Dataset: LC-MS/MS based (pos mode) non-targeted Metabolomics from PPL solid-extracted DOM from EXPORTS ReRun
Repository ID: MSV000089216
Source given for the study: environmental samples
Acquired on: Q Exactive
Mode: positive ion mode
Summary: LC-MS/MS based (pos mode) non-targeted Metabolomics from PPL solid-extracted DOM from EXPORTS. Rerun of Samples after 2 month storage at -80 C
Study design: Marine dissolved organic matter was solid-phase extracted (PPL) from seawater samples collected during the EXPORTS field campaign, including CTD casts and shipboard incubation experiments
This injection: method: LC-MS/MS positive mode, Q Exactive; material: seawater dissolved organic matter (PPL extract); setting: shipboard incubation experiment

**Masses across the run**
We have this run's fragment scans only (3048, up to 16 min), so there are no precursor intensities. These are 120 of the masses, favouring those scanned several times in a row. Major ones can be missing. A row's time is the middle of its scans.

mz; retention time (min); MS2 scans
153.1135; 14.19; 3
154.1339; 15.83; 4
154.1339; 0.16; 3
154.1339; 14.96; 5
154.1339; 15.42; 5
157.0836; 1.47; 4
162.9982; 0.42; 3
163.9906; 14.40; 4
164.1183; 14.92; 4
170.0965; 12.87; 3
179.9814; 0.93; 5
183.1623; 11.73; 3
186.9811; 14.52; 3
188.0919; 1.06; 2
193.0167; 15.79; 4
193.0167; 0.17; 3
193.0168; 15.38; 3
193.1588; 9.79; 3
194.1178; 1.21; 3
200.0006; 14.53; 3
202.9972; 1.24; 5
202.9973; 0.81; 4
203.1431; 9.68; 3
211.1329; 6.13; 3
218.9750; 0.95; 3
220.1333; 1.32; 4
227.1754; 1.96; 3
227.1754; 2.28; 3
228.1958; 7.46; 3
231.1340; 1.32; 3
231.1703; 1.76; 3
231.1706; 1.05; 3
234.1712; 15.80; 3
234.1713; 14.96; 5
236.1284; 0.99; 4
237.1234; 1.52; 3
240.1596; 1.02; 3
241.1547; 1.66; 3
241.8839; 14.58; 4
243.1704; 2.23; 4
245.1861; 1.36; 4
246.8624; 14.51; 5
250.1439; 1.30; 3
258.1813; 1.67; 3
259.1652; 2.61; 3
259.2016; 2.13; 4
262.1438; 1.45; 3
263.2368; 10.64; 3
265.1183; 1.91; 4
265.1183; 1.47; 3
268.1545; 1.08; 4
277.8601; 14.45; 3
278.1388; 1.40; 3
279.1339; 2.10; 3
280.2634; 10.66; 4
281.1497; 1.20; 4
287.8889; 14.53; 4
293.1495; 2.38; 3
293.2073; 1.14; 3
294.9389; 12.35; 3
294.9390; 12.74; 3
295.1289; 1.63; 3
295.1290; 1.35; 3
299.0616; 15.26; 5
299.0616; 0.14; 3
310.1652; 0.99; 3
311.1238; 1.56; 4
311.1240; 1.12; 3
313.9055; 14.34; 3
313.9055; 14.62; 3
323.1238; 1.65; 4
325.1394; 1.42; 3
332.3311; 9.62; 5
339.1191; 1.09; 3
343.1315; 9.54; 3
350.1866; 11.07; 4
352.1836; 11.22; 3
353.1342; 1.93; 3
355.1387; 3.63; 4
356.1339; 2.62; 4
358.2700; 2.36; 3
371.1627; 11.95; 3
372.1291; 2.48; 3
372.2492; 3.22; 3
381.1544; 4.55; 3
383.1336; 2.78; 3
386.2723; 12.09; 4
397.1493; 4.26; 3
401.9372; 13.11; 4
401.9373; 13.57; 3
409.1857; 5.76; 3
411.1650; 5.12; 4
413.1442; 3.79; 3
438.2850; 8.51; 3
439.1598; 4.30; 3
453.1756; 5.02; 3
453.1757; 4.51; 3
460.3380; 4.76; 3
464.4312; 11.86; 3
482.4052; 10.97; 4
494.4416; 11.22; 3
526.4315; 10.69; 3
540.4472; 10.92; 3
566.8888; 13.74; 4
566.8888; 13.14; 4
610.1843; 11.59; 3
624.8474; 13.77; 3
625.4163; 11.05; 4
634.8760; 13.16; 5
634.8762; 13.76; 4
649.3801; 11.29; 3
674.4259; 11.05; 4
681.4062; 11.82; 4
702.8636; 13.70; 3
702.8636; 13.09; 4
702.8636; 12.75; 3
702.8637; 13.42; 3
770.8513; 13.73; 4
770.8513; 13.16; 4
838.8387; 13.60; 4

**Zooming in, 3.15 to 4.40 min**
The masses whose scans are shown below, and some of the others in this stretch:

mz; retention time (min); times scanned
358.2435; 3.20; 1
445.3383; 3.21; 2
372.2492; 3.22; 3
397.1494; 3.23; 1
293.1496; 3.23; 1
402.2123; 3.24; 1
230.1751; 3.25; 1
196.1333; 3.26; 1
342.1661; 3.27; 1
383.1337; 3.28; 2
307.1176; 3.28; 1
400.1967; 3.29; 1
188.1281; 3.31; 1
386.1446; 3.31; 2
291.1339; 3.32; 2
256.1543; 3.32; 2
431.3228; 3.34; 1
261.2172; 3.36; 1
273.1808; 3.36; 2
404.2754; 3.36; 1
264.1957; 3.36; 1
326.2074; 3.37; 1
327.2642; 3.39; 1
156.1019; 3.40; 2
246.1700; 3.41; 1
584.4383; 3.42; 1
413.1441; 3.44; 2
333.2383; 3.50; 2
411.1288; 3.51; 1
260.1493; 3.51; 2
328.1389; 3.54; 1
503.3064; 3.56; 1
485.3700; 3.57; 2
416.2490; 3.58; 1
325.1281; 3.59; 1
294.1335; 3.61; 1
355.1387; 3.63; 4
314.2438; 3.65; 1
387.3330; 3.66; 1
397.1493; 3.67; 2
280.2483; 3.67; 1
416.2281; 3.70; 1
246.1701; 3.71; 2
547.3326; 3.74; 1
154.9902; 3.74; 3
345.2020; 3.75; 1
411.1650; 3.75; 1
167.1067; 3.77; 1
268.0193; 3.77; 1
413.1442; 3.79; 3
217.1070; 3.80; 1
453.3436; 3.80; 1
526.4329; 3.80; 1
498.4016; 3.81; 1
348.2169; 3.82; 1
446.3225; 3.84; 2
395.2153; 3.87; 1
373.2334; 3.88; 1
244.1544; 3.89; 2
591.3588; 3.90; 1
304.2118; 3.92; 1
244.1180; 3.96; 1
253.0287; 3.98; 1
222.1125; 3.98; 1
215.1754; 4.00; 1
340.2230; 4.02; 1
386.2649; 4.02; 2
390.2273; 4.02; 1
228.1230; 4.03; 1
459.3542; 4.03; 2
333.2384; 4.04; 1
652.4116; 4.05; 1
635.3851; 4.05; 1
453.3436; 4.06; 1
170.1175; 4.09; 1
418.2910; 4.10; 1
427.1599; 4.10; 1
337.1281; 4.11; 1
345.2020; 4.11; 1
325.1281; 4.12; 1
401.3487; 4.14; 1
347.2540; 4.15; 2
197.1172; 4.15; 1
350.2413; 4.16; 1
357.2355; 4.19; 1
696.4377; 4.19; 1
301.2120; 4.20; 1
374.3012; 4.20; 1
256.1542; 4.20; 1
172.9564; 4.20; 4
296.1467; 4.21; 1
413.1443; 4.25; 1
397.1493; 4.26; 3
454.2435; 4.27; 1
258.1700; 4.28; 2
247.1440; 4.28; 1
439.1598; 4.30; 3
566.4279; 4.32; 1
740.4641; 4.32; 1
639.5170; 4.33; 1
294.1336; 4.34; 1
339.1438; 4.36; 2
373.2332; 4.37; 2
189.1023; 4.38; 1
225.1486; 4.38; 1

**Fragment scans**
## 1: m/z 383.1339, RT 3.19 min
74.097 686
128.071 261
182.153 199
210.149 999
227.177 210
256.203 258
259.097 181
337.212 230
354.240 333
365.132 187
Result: Likely formula C18H22O9 ([M+H]+, ion C18H23O9+). Some main peaks are unassigned, so the spectrum may be mixed.

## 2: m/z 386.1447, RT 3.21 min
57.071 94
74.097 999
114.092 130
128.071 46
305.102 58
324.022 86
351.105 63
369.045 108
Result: Tentative composition C17H24NO9+. This scan alone may not settle the call. Confidence 0.79.

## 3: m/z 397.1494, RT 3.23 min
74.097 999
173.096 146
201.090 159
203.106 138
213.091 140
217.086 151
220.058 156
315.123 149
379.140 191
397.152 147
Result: Peaks explained: 379.140 C19H23O8+, 315.123 C18H19O5+, 217.086 C13H13O3+. Likely formula C19H24O9 ([M+H]+, ion C19H25O9+). Confidence 0.87.

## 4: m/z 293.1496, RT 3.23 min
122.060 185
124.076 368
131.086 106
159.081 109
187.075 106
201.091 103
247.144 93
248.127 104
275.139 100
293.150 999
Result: Likely formula C15H20N2O4 ([M+H]+, ion C15H21N2O4+). Confidence 0.82.

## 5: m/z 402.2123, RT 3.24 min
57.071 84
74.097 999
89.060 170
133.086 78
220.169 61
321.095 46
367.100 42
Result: Candidate ion formulas, none certain: C19H32NO8+ 0.58. Assuming C19H32NO8+: assigned ions: 220.169 C14H22NO+, 133.086 C6H13O3+, 89.060 C4H9O2+, 57.071 C4H9+.

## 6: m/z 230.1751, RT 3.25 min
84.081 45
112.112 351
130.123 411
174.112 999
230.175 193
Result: Fragment formulas: 174.112 C8H16NO3+, 130.123 C7H16NO+, 112.112 C7H14N+. [M+H]+ of C12H23NO3, probably Icaridin, CCC(C)OC(=O)N1CCCCC1CCO. Confidence 0.81. Class: Piperidines.
Structure candidates for C12H23NO3 [M+H]+, most likely first:
Icaridin, CCC(C)OC(=O)N1CCCCC1CCO: 0.81
something else: 0.19

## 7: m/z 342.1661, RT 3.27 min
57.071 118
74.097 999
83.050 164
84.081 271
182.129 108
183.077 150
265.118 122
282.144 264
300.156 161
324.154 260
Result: Tentative composition C15H24N3O6+. This scan alone may not settle the call. Confidence 0.77.

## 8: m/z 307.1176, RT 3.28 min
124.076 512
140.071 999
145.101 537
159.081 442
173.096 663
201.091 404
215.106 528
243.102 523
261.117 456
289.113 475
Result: Precursor loses CH2O2 + H2O to 243.102. Low-mass fragments fit 145.101 C11H13+, 140.071 C7H10NO2+, 124.076 C7H10NO+.

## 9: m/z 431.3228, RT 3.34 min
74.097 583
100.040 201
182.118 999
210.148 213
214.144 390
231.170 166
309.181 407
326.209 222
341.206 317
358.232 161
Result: Low-mass fragments fit 100.040 C4H6NO2+, 74.097 C4H12N+.

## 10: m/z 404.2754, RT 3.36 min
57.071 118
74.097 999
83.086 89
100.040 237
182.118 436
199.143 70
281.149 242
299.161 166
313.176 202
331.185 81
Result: Candidate ion formulas, none certain: C19H38N3O6+ 0.20. Low-mass fragments fit 100.040 C4H6NO2+, 83.086 C6H11+, 74.097 C4H12N+.

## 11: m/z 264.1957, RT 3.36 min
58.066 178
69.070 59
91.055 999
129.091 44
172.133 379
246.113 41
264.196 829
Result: Likely formula C16H26NO2 ([M]+, ion C16H26NO2+). Confidence 0.90.
Structure candidates, most likely first:
COC(=O)CCCCC[N+](C)(C)Cc1ccccc1 as [M]+ (in silico): 0.21
methyl 6-[benzyl(ethyl)amino]hexanoate, CCN(CCCCCC(=O)OC)Cc1ccccc1 as [M+H]+: 0.09
something else: 0.70

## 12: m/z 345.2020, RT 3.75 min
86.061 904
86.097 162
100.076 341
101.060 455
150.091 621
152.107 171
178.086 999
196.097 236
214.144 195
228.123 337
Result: Assigned product ions: 178.086 C10H12NO2+, 150.091 C9H12NO+, 86.061 C4H8NO+. Likely formula C16H28N2O6 ([M+H]+, ion C16H29N2O6+). Confidence 0.94. Class: Carboxylic acids and derivatives.
Structure candidates for C16H28N2O6 [M+H]+, most likely first:
O=C(O)CCCNC(=O)CCCCCCC(=O)NCCCC(=O)O: 0.24
COC(=O)CCCNC(=O)CCCCC(=O)NCCCC(=O)OC (in silico): 0.05
CC(C)C(NC(=O)CCCCC(=O)NC(C(=O)O)C(C)C)C(=O)O: 0.03
something else: 0.68

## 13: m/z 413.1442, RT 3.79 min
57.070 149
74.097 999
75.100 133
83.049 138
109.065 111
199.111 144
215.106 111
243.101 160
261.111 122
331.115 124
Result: Ion formula C19H25O10+; adduct and structure open. This scan alone may not settle the call.

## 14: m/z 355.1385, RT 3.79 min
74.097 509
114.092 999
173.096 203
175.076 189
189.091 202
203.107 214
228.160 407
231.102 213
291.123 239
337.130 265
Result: Assigned ions: 337.130 C17H21O7+, 291.123 C16H19O5+, 203.107 C13H15O2+. Likely formula C17H22O8 ([M+H]+, ion C17H23O8+). Confidence 0.89.

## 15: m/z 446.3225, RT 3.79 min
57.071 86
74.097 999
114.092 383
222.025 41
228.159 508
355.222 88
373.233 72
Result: Likely formula C22H40N2O6 ([M+NH4]+, ion C22H44N3O6+). This scan alone may not settle the call. Confidence 0.88.
Structure candidates for C22H40N2O6 [M+NH4]+, most likely first:
CC(C)(C)OC(=O)CCCCC(=O)NCCCCCC(=O)NCCCCCC(=O)O (in silico): 0.12
something else: 0.88

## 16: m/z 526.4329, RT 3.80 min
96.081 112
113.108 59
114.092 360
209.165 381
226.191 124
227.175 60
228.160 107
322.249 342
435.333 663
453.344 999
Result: Low-mass fragments fit 114.092 C6H12NO+, 113.108 C6H13N2+, 96.081 C6H10N+.

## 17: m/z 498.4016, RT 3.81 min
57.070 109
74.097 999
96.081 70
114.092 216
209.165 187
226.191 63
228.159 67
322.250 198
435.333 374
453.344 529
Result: Precursor loses C2H7N to 453.344. Low-mass fragments fit 114.092 C6H12NO+, 96.081 C6H10N+, 74.097 C4H12N+, 57.070 C4H9+.

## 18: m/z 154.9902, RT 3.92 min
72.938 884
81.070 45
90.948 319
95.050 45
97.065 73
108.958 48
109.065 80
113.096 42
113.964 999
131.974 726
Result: Reads as inorganic or metal-containing ion. Confidence 0.80.

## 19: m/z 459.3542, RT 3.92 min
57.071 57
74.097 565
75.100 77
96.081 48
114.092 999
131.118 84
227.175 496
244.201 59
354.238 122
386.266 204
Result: Low-mass fragments fit 131.118 C6H15N2O+, 114.092 C6H12NO+, 74.097 C4H12N+.

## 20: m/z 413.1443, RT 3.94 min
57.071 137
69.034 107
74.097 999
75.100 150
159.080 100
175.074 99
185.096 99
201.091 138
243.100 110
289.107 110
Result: Likely formula C19H24O10 ([M+H]+, ion C19H25O10+). Some main peaks are unassigned, so the spectrum may be mixed.

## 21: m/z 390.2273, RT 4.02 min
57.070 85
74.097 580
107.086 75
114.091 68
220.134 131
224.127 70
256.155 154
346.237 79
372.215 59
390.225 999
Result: Low-mass fragments fit 107.086 C8H11+, 74.097 C4H12N+, 57.070 C4H9+.

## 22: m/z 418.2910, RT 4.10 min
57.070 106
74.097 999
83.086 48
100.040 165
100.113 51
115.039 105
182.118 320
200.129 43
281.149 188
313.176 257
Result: Tentative composition C20H40N3O6+. This ion alone may not settle the call. Confidence 0.76.

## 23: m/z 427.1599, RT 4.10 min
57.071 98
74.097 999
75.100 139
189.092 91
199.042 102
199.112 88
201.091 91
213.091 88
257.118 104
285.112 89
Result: Tentative composition C20H27O10+. This ion alone may not settle the call. Some main peaks are unassigned, so the spectrum may be mixed.

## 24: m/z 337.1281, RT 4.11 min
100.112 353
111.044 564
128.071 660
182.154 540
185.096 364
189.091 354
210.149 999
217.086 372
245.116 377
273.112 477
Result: Tentative composition C17H21O7+. Confidence 0.67.

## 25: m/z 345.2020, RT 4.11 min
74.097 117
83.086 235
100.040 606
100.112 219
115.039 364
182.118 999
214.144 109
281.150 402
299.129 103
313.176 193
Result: [M+H]+ of C16H28N2O6; a weak lead is COC(=O)CCC(=O)NCCCCCCNC(=O)CCC(=O)OC or something close to it. Confidence 0.51.
Structure candidates for C16H28N2O6 [M+H]+, most likely first:
COC(=O)CCC(=O)NCCCCCCNC(=O)CCC(=O)OC: 0.16
something else: 0.84

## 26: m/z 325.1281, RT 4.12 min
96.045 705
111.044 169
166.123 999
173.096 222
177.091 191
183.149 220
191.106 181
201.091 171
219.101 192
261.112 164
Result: Likely formula C16H20O7 ([M+H]+, ion C16H21O7+). Confidence 0.85.

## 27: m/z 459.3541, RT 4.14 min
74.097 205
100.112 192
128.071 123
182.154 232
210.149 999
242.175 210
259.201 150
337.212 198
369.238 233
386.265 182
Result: Low-mass fragments fit 128.071 C6H10NO2+, 100.112 C6H14N+, 74.097 C4H12N+.

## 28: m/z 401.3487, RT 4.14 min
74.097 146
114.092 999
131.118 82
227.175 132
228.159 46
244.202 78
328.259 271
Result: Candidate ion formulas, none certain: C21H45N4O3+ 0.35. Low-mass fragments fit 131.118 C6H15N2O+, 114.092 C6H12NO+, 74.097 C4H12N+.

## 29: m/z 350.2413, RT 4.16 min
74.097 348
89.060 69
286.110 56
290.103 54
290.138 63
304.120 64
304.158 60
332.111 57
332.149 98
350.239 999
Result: Low-mass fragments fit 89.060 C4H9O2+, 74.097 C4H12N+.

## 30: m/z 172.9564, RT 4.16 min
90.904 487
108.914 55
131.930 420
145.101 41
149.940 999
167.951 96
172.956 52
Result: Reads as inorganic or metal-containing ion. Confidence 0.80.

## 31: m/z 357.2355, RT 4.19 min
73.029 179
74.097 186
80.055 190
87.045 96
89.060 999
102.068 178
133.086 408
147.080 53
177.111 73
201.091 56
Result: Low-mass fragments fit 133.086 C6H13O3+, 89.060 C4H9O2+, 87.045 C4H7O2+, 74.097 C4H12N+, 73.029 C3H5O2+.

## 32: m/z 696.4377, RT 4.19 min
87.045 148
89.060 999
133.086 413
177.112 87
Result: Assigned ions: 177.112 C8H17O4+, 133.086 C6H13O3+, 89.060 C4H9O2+, 87.045 C4H7O2+. [M+NH4]+ of C30H62O16, probably HO-PEG15-OH, OCCOCCOCCOCCOCCOCCOCCOCCOCCOCCOCCOCCOCCOCCOCCO. Confidence 0.89. Class: Organooxygen compounds.
Structure candidates for C30H62O16 [M+NH4]+, most likely first:
HO-PEG15-OH, OCCOCCOCCOCCOCCOCCOCCOCCOCCOCCOCCOCCOCCOCCOCCO: 0.89
something else: 0.11

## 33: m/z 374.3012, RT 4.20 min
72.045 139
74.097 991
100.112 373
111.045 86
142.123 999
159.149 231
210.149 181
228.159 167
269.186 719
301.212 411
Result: Low-mass fragments fit 159.149 C8H19N2O+, 142.123 C8H16NO+, 100.112 C6H14N+, 74.097 C4H12N+, 72.045 C3H6NO+.

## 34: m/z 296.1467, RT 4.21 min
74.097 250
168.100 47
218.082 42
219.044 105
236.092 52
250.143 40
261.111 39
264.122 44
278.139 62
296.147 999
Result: Tentative composition C13H23NNaO5+. This ion alone may not settle the call.

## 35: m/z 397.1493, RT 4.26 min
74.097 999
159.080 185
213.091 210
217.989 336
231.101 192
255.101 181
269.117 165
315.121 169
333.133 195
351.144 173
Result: Likely formula C19H24O9 ([M+H]+, ion C19H25O9+). Confidence 0.89.

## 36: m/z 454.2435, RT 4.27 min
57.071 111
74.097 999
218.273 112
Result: Candidate ion formulas, none certain: C23H36NO8+ 0.51. Low-mass fragments fit 74.097 C4H12N+.

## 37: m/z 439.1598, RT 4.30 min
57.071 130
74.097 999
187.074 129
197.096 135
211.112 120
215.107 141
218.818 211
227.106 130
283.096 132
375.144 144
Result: Tentative composition C21H27O10+. This scan alone may not settle the call.

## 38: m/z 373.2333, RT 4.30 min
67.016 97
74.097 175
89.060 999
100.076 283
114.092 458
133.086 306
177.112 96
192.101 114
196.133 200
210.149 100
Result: [M+H]+ of C18H32N2O6; a weak lead is O=C(O)CCCCCNC(=O)CCCCC(=O)NCCCCCC(=O)O or something close to it. Confidence 0.51.
Structure candidates for C18H32N2O6 [M+H]+, most likely first:
O=C(O)CCCCCNC(=O)CCCCC(=O)NCCCCCC(=O)O: 0.37
something else: 0.63

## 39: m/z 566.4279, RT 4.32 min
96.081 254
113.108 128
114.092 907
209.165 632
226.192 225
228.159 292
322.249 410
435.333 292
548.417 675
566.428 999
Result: [M+H]+ of C30H55N5O5; best candidate, uncertain: O=C1CCCCCNC(=O)CCCCCNC(=O)CCCCCNC(=O)CCCCCNC(=O)CCCCCN1. Confidence 0.58.
Structure candidates for C30H55N5O5 [M+H]+, most likely first:
O=C1CCCCCNC(=O)CCCCCNC(=O)CCCCCNC(=O)CCCCCNC(=O)CCCCCN1: 0.58
something else: 0.42

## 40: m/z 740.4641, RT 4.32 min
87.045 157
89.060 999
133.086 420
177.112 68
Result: Assigned ions: 177.112 C8H17O4+, 133.086 C6H13O3+, 89.060 C4H9O2+, 87.045 C4H7O2+. [M+NH4]+ of C32H66O17, probably HO-PEG16-OH, OCCOCCOCCOCCOCCOCCOCCOCCOCCOCCOCCOCCOCCOCCOCCOCCO. Confidence 0.84. Class: Organooxygen compounds.
Structure candidates for C32H66O17 [M+NH4]+, most likely first:
HO-PEG16-OH, OCCOCCOCCOCCOCCOCCOCCOCCOCCOCCOCCOCCOCCOCCOCCOCCO: 0.84
something else: 0.16

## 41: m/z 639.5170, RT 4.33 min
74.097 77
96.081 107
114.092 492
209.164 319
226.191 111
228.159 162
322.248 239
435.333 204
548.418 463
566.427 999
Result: Low-mass fragments fit 114.092 C6H12NO+, 96.081 C6H10N+, 74.097 C4H12N+.

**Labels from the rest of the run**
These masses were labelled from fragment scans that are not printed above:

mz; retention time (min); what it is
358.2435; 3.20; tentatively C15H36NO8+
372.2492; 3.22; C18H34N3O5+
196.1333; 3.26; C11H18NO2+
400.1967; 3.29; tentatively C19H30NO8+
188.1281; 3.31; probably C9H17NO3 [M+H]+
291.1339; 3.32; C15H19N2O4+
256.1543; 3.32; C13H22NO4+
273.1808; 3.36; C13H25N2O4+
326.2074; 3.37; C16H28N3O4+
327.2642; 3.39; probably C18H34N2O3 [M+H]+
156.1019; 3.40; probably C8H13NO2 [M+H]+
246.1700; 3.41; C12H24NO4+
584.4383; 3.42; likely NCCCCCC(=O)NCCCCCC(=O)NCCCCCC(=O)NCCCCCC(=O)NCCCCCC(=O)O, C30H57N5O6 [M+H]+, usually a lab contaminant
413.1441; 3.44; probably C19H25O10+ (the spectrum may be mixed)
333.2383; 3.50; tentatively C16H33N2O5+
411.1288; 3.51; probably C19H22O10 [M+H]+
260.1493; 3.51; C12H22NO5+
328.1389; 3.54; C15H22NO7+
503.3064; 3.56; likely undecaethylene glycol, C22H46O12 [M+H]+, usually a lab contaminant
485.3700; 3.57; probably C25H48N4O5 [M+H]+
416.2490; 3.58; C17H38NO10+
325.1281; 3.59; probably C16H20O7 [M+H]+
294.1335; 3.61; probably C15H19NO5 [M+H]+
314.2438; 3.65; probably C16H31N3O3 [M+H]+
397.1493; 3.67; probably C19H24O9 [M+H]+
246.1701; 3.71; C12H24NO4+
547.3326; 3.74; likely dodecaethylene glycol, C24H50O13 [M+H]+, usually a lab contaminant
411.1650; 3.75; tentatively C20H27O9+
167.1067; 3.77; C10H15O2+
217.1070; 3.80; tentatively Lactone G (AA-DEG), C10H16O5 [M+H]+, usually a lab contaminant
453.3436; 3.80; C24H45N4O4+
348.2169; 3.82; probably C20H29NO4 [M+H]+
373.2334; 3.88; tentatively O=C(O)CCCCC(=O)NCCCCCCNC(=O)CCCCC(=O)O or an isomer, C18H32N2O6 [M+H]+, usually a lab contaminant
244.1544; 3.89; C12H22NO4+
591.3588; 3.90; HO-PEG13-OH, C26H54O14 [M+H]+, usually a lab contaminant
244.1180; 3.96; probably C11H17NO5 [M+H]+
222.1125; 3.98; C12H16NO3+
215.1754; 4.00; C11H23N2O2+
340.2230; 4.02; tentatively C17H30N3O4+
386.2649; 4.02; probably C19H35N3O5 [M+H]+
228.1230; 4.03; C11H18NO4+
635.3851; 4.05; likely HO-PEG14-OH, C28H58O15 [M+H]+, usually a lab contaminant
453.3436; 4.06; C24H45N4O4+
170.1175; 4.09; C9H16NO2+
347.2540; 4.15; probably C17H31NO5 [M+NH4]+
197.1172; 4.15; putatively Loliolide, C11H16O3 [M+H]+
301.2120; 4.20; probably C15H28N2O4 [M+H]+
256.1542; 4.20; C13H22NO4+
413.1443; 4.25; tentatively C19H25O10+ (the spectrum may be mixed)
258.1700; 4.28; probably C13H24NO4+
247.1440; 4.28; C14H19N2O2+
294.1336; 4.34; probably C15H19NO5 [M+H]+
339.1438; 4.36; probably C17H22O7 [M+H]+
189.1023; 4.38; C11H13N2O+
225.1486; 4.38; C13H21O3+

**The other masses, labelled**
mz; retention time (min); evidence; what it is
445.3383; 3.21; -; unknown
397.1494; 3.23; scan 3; probably C19H24O9 [M+H]+
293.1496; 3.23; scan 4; probably C15H20N2O4 [M+H]+
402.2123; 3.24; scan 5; unknown
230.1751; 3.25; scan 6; likely Icaridin, C12H23NO3 [M+H]+
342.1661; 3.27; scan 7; tentatively C15H24N3O6+
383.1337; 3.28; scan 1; probably C18H22O9 [M+H]+ (the spectrum may be mixed)
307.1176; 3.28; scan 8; unknown
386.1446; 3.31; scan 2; tentatively C17H24NO9+
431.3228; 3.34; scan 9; unknown
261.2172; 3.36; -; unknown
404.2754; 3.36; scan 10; unknown
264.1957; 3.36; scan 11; probably C16H26NO2 [M]+
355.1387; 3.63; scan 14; probably C17H22O8 [M+H]+
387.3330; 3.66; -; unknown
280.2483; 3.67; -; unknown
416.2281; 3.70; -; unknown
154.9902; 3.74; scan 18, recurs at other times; probably an inorganic or metal-containing ion (perhaps background, or a peak's tail)
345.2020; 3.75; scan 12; probably C16H28N2O6 [M+H]+
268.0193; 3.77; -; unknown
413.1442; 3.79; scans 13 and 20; probably C19H24O10 [M+H]+ (the spectrum may be mixed)
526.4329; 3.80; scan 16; unknown
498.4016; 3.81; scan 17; unknown
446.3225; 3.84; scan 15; probably C22H40N2O6 [M+NH4]+
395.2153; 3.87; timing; probably [M+Na]+ of the molecule that gives 373.2334 (tentatively O=C(O)CCCCC(=O)NCCCCCCNC(=O)CCCCC(=O)O or an isomer), usually a lab contaminant
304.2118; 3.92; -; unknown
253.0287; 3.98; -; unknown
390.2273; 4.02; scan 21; unknown
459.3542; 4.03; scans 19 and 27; unknown
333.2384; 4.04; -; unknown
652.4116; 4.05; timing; probably [M+NH4]+ of the molecule that gives 635.3851 (likely HO-PEG14-OH), usually a lab contaminant
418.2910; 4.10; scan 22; tentatively C20H40N3O6+
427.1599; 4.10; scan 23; tentatively C20H27O10+ (the spectrum may be mixed)
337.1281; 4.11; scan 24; tentatively C17H21O7+
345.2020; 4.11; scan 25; tentatively COC(=O)CCC(=O)NCCCCCCNC(=O)CCC(=O)OC or an isomer, C16H28N2O6 [M+H]+, usually a lab contaminant
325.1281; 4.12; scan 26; probably C16H20O7 [M+H]+
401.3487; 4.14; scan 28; unknown
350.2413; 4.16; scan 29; unknown
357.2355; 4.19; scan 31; unknown
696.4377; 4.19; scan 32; likely HO-PEG15-OH, C30H62O16 [M+NH4]+, usually a lab contaminant
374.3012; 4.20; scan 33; unknown
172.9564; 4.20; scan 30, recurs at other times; probably an inorganic or metal-containing ion (perhaps background, or a peak's tail)
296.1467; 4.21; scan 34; tentatively C13H23NNaO5+
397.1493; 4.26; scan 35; probably C19H24O9 [M+H]+
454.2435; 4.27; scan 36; unknown
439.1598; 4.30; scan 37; tentatively C21H27O10+
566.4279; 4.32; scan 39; tentatively O=C1CCCCCNC(=O)CCCCCNC(=O)CCCCCNC(=O)CCCCCNC(=O)CCCCCN1, C30H55N5O5 [M+H]+, usually a lab contaminant
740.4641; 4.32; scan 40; likely HO-PEG16-OH, C32H66O17 [M+NH4]+, usually a lab contaminant
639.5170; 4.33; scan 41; unknown
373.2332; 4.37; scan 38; tentatively O=C(O)CCCCCNC(=O)CCCCC(=O)NCCCCCC(=O)O or an isomer, C18H32N2O6 [M+H]+, usually a lab contaminant

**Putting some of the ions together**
- At 3.88 min, 2 masses probably come from one molecule, tentatively O=C(O)CCCCC(=O)NCCCCCCNC(=O)CCCCC(=O)O or an isomer (C18H32N2O6), usually a lab contaminant: 373.2334 [M+H]+ and 395.2153 [M+Na]+.
- At 4.05 min, 2 masses probably come from one molecule, likely HO-PEG14-OH (C28H58O15), usually a lab contaminant: 635.3851 [M+H]+ and 652.4116 [M+NH4]+.